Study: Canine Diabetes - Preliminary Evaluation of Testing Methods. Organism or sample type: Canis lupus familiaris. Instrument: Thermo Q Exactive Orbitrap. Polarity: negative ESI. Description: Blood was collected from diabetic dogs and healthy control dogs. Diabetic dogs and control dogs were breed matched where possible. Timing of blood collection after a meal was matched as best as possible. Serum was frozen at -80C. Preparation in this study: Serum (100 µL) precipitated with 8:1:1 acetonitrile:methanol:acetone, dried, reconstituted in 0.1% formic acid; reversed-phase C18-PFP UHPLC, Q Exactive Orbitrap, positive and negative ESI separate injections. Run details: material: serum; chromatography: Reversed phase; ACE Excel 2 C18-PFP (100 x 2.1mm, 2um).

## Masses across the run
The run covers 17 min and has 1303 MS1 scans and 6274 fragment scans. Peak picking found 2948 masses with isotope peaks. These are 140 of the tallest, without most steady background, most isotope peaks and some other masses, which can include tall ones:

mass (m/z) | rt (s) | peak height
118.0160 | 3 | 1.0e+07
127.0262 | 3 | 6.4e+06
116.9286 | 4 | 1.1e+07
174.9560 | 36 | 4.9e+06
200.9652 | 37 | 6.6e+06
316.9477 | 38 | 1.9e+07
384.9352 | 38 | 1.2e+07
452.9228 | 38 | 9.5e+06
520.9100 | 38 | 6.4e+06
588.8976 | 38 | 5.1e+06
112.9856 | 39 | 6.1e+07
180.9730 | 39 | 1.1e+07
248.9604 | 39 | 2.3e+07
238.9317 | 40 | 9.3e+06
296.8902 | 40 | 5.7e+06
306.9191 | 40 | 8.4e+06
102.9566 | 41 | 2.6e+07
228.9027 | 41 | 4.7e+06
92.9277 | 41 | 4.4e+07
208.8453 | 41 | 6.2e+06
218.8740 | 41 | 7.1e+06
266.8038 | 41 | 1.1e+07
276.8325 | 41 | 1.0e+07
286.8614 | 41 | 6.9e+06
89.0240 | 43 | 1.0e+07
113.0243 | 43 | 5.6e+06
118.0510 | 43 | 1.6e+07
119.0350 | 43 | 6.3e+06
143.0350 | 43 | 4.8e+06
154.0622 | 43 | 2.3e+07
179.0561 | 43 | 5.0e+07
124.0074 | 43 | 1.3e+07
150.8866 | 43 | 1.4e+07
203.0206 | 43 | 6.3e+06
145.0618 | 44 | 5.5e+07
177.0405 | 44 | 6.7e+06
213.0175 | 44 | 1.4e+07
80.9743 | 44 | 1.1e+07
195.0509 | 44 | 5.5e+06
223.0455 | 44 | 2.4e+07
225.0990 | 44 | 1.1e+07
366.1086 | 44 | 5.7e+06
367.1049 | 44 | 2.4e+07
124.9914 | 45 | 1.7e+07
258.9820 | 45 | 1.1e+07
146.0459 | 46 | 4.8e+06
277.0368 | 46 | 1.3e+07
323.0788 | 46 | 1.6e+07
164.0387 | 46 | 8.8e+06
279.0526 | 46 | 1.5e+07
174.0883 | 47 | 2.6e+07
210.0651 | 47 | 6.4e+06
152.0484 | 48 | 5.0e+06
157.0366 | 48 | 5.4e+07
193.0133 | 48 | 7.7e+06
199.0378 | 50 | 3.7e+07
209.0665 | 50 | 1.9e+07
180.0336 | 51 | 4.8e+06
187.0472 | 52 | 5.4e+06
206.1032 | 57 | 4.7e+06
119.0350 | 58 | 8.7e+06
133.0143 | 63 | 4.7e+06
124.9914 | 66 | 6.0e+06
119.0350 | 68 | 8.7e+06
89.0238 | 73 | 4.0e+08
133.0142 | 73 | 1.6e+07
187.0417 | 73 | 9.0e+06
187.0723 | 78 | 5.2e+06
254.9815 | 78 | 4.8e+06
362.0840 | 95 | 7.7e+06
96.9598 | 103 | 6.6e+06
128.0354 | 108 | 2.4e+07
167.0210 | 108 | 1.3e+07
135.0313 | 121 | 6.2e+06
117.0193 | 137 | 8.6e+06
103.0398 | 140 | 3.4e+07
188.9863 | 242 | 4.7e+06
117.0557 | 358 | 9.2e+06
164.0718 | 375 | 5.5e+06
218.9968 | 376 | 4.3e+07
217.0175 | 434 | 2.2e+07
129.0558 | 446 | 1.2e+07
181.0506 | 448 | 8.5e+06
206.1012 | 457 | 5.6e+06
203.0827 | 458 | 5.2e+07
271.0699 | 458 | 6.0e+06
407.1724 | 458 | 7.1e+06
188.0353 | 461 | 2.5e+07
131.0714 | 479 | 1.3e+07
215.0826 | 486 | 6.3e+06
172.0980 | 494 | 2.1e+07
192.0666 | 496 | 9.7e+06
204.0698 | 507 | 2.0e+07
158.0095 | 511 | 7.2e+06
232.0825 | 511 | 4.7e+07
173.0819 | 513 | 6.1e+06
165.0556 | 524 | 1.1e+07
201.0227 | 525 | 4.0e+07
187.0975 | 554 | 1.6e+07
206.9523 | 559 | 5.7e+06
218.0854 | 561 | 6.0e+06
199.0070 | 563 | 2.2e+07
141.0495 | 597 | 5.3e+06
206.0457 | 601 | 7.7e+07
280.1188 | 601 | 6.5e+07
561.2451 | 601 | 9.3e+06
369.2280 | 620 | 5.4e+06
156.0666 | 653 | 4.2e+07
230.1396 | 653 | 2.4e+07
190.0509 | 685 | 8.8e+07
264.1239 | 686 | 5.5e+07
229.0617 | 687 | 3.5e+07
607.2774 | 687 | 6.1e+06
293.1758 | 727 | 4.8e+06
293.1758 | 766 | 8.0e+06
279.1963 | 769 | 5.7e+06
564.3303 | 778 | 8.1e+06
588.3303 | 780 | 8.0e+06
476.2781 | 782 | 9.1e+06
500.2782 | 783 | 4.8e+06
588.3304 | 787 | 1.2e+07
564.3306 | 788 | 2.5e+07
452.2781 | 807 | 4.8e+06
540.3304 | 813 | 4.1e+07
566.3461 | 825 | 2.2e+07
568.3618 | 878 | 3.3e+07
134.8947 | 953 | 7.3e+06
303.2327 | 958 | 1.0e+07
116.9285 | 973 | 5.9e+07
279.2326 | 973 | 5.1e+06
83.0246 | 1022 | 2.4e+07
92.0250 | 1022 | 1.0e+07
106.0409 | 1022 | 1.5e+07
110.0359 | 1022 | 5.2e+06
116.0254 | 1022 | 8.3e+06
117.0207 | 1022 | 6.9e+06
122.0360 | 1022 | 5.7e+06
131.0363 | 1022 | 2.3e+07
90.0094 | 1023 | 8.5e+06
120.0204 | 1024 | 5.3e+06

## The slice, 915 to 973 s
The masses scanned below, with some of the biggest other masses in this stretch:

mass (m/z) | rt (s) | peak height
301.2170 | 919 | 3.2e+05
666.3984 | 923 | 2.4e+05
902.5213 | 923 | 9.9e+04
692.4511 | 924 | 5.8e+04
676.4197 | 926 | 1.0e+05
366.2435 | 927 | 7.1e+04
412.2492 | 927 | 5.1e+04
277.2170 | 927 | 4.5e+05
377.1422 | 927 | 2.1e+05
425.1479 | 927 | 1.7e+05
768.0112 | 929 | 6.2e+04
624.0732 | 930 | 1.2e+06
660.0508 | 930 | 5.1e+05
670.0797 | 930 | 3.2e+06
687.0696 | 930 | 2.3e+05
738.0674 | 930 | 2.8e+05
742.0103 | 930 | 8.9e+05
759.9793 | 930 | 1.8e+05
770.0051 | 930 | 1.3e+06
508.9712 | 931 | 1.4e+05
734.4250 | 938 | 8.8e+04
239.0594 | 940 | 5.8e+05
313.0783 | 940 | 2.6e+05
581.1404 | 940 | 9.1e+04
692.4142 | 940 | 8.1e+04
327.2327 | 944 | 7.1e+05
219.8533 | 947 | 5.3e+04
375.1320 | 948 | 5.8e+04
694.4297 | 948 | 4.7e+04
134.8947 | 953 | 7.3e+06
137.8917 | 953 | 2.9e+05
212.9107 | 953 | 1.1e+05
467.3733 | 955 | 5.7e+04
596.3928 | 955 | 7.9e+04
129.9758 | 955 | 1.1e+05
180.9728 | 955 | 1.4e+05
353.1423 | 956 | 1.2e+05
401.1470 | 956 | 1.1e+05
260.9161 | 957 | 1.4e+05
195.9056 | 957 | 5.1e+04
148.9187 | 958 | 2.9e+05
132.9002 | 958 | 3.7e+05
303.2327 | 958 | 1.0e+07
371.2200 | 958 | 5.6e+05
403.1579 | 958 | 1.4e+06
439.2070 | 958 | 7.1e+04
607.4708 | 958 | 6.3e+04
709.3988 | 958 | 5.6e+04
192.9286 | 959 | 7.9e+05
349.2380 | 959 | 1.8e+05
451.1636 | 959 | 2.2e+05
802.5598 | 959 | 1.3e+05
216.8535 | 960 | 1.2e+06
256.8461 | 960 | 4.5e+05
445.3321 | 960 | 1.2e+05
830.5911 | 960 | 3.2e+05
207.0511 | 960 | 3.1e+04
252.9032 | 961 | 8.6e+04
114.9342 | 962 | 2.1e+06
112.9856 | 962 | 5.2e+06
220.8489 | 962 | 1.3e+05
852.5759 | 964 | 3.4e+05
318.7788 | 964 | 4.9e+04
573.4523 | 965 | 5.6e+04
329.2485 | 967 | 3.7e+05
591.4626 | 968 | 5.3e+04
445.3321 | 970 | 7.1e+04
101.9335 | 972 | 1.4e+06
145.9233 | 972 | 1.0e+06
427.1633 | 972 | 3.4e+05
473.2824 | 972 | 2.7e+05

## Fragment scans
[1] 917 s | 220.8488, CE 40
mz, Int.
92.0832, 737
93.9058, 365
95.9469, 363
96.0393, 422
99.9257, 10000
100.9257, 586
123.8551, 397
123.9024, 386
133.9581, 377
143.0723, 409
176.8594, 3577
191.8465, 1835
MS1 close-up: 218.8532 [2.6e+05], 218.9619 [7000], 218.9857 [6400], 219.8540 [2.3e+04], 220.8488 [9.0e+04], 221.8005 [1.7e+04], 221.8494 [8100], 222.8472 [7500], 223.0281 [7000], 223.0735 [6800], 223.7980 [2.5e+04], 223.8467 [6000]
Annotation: Reads as inorganic or metal-containing ion. (p = 0.80)

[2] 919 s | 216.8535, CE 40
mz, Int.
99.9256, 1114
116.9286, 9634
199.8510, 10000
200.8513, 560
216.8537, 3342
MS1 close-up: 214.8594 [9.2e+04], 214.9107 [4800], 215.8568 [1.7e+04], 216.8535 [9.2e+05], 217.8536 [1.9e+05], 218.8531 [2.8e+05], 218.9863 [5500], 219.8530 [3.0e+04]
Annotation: Reads as inorganic or metal-containing ion. (p = 0.80)

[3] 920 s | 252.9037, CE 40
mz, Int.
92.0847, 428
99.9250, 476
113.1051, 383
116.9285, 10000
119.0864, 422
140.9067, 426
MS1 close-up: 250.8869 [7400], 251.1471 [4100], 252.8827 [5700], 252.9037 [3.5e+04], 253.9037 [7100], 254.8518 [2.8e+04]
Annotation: Reads as inorganic or metal-containing ion. (p = 0.80)

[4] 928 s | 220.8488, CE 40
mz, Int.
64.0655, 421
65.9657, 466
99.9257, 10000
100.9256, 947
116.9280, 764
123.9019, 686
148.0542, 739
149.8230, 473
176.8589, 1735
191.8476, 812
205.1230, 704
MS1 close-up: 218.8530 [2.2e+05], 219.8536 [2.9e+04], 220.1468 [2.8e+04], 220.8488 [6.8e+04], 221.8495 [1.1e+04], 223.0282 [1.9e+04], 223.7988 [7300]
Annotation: Reads as inorganic or metal-containing ion. (p = 0.80)

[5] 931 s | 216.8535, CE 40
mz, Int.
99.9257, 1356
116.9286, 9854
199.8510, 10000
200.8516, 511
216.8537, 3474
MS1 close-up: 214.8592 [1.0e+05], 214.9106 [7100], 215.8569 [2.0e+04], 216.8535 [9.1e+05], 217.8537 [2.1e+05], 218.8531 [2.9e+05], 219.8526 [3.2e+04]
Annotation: Reads as inorganic or metal-containing ion. (p = 0.80)

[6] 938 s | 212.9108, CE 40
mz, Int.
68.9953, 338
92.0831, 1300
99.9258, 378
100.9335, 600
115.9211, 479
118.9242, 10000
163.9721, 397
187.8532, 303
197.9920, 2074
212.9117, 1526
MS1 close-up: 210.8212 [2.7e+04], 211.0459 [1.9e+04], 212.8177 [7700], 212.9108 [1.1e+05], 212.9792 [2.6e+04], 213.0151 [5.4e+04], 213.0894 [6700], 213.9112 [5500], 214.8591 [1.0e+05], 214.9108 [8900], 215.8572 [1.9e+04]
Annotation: Reads as inorganic or metal-containing ion. This scan alone may not settle the call. (p = 0.78)

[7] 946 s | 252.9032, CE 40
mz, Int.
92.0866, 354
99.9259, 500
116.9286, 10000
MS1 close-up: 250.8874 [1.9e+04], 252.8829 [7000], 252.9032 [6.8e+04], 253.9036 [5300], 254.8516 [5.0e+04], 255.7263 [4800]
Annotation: Reads as inorganic or metal-containing ion. (p = 0.80)

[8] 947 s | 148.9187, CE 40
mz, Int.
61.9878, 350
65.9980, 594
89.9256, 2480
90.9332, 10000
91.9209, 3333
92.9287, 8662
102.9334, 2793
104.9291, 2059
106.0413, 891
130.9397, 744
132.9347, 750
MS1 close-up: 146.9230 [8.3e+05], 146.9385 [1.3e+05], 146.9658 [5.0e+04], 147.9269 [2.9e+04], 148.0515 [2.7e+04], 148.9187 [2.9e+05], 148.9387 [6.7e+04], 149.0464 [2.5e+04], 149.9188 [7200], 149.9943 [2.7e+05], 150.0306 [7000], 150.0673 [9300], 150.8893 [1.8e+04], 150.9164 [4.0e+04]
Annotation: Reads as inorganic or metal-containing ion. (p = 0.80)

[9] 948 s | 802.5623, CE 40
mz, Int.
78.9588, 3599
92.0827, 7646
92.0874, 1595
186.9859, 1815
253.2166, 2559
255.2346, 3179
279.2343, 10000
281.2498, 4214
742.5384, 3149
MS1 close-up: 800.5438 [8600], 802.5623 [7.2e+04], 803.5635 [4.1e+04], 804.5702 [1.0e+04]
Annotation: [M+HCOO]- of PC 16:1_18:1, C42H80NO8P (rule-based lipid annotation).

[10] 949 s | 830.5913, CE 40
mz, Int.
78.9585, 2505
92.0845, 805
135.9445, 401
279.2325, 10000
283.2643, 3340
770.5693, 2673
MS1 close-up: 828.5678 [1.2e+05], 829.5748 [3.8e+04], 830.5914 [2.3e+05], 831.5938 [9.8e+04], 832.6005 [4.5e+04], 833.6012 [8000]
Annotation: Fragments are those of a phosphatidylcholine. Mass fits PC 18:0_18:2, C44H84NO8P, as [M+HCOO]-.

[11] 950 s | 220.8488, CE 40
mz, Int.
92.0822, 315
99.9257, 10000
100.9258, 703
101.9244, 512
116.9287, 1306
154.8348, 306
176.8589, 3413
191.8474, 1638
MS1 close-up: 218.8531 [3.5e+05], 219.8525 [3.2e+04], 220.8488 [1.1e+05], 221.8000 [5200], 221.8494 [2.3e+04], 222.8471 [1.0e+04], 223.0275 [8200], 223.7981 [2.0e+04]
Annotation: Reads as inorganic or metal-containing ion. (p = 0.80)

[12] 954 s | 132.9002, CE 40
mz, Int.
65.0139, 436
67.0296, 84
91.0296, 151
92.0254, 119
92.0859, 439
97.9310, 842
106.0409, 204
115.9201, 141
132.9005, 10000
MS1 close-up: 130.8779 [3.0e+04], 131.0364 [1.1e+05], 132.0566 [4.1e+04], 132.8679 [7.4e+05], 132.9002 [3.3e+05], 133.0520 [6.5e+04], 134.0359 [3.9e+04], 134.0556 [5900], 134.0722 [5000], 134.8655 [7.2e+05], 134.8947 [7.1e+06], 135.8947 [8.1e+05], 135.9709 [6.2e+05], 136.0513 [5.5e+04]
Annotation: Not annotated. The spectrum may be mixed.

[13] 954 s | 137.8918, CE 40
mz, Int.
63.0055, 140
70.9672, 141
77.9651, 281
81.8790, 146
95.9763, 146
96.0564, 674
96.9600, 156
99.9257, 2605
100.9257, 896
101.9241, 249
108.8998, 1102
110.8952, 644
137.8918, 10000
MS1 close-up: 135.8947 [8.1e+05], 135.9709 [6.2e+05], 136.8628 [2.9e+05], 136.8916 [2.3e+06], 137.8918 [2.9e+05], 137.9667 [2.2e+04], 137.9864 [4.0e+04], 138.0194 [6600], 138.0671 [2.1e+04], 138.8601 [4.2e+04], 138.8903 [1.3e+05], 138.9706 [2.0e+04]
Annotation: Reads as inorganic or metal-containing ion. (p = 0.80)

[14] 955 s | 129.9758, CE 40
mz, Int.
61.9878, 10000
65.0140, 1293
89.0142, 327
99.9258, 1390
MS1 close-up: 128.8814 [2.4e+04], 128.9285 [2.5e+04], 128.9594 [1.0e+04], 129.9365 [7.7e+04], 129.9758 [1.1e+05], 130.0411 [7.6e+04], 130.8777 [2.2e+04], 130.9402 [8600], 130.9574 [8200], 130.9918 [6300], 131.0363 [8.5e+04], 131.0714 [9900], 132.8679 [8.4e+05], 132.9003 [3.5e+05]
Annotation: Reads as inorganic or metal-containing ion. (p = 0.80) The spectrum may be mixed.

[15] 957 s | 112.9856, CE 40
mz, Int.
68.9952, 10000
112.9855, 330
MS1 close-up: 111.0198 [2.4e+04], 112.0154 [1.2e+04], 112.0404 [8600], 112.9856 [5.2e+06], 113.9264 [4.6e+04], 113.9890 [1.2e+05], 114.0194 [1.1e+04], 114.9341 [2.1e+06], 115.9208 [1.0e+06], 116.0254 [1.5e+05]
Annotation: Precursor loses CO2 to 68.9952. [M-H]- of C2HF3O2; a weak lead is Trifluoroacetic acid, O=C(O)C(F)(F)F or something close to it. (p = 0.51). Likely class: Carboxylic acids and derivatives.
Candidates for C2HF3O2 [M-H]-, with the chance of each: Trifluoroacetic acid, O=C(O)C(F)(F)F: 0.48 | none of these: 0.52

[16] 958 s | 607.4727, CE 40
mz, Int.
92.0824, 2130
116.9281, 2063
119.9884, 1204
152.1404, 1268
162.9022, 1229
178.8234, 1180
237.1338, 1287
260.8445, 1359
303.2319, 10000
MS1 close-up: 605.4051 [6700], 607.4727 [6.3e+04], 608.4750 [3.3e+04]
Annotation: Ion formula probably C40H63O4-. Much of the strong signal is not assigned to this ion.

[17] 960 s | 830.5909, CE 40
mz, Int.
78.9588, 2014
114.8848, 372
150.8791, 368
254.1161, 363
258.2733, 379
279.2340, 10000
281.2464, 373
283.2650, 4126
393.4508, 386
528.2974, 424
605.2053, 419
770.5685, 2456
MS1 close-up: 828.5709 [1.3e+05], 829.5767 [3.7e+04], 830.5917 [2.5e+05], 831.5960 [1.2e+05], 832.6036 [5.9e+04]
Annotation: Level 3: PC 18:0_18:2 | C44H84NO8P | [M+HCOO]-.

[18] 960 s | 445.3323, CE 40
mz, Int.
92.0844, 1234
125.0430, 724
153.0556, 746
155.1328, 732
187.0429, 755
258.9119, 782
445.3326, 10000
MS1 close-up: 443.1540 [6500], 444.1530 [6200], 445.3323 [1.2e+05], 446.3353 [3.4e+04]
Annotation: Ion formula probably C28H45O4-.

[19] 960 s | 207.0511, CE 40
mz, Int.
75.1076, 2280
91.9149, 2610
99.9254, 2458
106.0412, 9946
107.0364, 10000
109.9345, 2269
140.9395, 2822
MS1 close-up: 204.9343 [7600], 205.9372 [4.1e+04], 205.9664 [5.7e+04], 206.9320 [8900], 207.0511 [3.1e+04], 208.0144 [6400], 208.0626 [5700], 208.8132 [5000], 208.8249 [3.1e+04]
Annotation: The ion is C7H11O7-. This scan alone may not settle the call.

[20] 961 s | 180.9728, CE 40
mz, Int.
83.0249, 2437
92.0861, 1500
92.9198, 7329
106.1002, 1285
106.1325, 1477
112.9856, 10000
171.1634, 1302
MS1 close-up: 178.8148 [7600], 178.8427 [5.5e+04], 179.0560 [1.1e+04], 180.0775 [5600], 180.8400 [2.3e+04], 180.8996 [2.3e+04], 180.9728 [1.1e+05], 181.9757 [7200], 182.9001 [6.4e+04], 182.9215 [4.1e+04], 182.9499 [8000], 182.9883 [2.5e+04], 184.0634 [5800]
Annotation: Ion formula probably C3HF3NaO4-. This ion alone may not settle the call.

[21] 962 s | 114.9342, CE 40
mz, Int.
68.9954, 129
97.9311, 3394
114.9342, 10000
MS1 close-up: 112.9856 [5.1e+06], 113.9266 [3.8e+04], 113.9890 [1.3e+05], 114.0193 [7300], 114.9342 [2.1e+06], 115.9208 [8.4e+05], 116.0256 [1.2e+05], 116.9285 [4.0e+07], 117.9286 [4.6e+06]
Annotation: Reads as inorganic or metal-containing ion. This scan alone may not settle the call. (p = 0.78)

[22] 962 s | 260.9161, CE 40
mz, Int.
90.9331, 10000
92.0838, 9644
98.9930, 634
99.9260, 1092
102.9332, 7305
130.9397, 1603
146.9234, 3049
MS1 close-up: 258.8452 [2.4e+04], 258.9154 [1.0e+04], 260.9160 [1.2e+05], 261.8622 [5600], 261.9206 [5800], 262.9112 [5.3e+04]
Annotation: Reads as inorganic or metal-containing ion. (p = 0.80)

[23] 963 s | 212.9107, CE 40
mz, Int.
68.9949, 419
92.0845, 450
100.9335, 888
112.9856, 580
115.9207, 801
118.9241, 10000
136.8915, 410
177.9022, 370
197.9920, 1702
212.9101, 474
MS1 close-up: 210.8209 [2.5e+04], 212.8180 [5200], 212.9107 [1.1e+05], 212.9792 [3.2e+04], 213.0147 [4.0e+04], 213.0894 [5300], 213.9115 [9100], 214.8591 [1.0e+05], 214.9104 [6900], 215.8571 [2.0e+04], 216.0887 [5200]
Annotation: Reads as inorganic or metal-containing ion. (p = 0.80)

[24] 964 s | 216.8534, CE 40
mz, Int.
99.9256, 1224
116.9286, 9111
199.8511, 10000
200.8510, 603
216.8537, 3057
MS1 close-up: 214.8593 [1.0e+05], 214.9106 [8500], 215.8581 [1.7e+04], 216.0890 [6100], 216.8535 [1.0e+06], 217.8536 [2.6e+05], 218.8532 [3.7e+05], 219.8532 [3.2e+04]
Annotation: Reads as inorganic or metal-containing ion. (p = 0.80)

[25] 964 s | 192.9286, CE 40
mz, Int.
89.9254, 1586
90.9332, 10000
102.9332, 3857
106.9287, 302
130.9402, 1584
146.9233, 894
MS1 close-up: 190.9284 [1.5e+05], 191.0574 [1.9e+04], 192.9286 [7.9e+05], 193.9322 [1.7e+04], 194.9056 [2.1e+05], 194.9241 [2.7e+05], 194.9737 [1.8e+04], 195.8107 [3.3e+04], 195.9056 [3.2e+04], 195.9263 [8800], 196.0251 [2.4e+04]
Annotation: Reads as inorganic or metal-containing ion. (p = 0.80)

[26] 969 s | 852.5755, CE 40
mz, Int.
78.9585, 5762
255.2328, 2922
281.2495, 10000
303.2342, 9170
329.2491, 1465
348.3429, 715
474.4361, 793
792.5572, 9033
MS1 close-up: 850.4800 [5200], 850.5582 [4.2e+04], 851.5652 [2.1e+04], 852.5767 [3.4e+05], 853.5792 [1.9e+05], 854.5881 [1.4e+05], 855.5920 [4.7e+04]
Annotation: The fragments point to phosphatidylcholine: PC 18:1_20:4, C46H82NO8P, [M+HCOO]-. Double-bond positions are not determined.

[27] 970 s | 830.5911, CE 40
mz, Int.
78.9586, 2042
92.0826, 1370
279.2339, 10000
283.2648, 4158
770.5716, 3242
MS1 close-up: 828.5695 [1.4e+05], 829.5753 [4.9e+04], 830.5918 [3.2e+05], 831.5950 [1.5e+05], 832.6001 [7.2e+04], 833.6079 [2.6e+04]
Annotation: Fragments are those of a phosphatidylcholine. Mass fits PC 18:0_18:2, C44H84NO8P, as [M+HCOO]-. Chain lengths come from the fragments; sn-positions and double-bond positions are open.

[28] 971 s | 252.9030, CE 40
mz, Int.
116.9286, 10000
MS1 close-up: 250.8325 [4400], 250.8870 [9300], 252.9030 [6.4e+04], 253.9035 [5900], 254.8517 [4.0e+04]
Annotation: Reads as inorganic or metal-containing ion. (p = 0.80)

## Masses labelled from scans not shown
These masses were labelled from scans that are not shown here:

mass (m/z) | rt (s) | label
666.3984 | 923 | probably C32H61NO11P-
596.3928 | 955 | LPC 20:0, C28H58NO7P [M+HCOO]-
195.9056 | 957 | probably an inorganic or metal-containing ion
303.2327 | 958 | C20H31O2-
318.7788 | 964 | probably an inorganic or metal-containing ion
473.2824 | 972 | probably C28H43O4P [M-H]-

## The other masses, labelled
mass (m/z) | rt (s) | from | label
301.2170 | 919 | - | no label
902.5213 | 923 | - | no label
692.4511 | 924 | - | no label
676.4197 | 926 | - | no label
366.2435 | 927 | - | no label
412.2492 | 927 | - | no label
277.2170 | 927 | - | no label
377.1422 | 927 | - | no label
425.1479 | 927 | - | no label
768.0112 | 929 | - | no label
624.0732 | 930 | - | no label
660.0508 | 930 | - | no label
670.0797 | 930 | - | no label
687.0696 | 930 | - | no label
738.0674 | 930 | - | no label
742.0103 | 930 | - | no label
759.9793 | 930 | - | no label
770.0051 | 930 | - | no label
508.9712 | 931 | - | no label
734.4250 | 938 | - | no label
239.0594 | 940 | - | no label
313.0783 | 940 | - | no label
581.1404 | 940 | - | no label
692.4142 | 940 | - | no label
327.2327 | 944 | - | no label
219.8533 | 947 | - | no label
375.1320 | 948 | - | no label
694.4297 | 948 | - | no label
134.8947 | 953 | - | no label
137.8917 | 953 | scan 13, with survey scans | probably an isotope peak of 135.8947
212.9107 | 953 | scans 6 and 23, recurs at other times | probably an inorganic or metal-containing ion (perhaps background, or a peak's tail)
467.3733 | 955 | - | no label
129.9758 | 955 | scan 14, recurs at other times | probably an inorganic or metal-containing ion (perhaps background, or a peak's tail)
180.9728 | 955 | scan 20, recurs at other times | tentatively C3HF3NaO4- (perhaps background, or a peak's tail)
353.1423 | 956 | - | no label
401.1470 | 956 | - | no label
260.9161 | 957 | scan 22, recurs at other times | probably an inorganic or metal-containing ion (perhaps background, or a peak's tail)
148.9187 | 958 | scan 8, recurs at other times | probably an inorganic or metal-containing ion (perhaps background, or a peak's tail)
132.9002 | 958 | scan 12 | no label
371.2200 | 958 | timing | probably [M-H+HCOONa]- of the molecule that gives 303.2327 (C20H32O2)
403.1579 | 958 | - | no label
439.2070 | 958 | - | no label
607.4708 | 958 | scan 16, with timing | probably [2M-H]- of the molecule that gives 303.2327 (C20H32O2)
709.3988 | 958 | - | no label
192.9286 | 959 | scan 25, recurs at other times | probably an inorganic or metal-containing ion (perhaps background, or a peak's tail)
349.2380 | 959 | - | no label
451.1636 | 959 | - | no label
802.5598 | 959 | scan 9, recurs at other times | PC 16:1_18:1, C42H80NO8P [M+HCOO]- (perhaps background, or a peak's tail)
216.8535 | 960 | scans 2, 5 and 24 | probably an inorganic or metal-containing ion
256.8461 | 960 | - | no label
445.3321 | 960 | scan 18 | tentatively C28H45O4-
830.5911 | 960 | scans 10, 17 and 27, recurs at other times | PC 18:0_18:2, C44H84NO8P [M+HCOO]- (perhaps background, or a peak's tail)
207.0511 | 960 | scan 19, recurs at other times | probably C7H11O7- (perhaps background, or a peak's tail)
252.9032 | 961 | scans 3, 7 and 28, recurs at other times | probably an inorganic or metal-containing ion (perhaps background, or a peak's tail)
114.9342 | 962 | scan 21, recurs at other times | probably an inorganic or metal-containing ion (perhaps background, or a peak's tail)
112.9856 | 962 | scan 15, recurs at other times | tentatively Trifluoroacetic acid or an isomer, C2HF3O2 [M-H]-, usually a lab contaminant (perhaps background, or a peak's tail)
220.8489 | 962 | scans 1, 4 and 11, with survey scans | probably an isotope peak of 218.8531
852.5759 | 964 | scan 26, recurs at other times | PC 18:1_20:4, C46H82NO8P [M+HCOO]- (perhaps background, or a peak's tail)
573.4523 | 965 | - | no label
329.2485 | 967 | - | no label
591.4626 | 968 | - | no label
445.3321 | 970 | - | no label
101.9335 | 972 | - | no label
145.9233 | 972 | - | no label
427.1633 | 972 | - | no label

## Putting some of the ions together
- At 958 s, 3 masses probably come from one molecule, C20H32O2: 303.2327 [M-H]-, 371.2200 [M-H+HCOONa]- and 607.4708 [2M-H]-.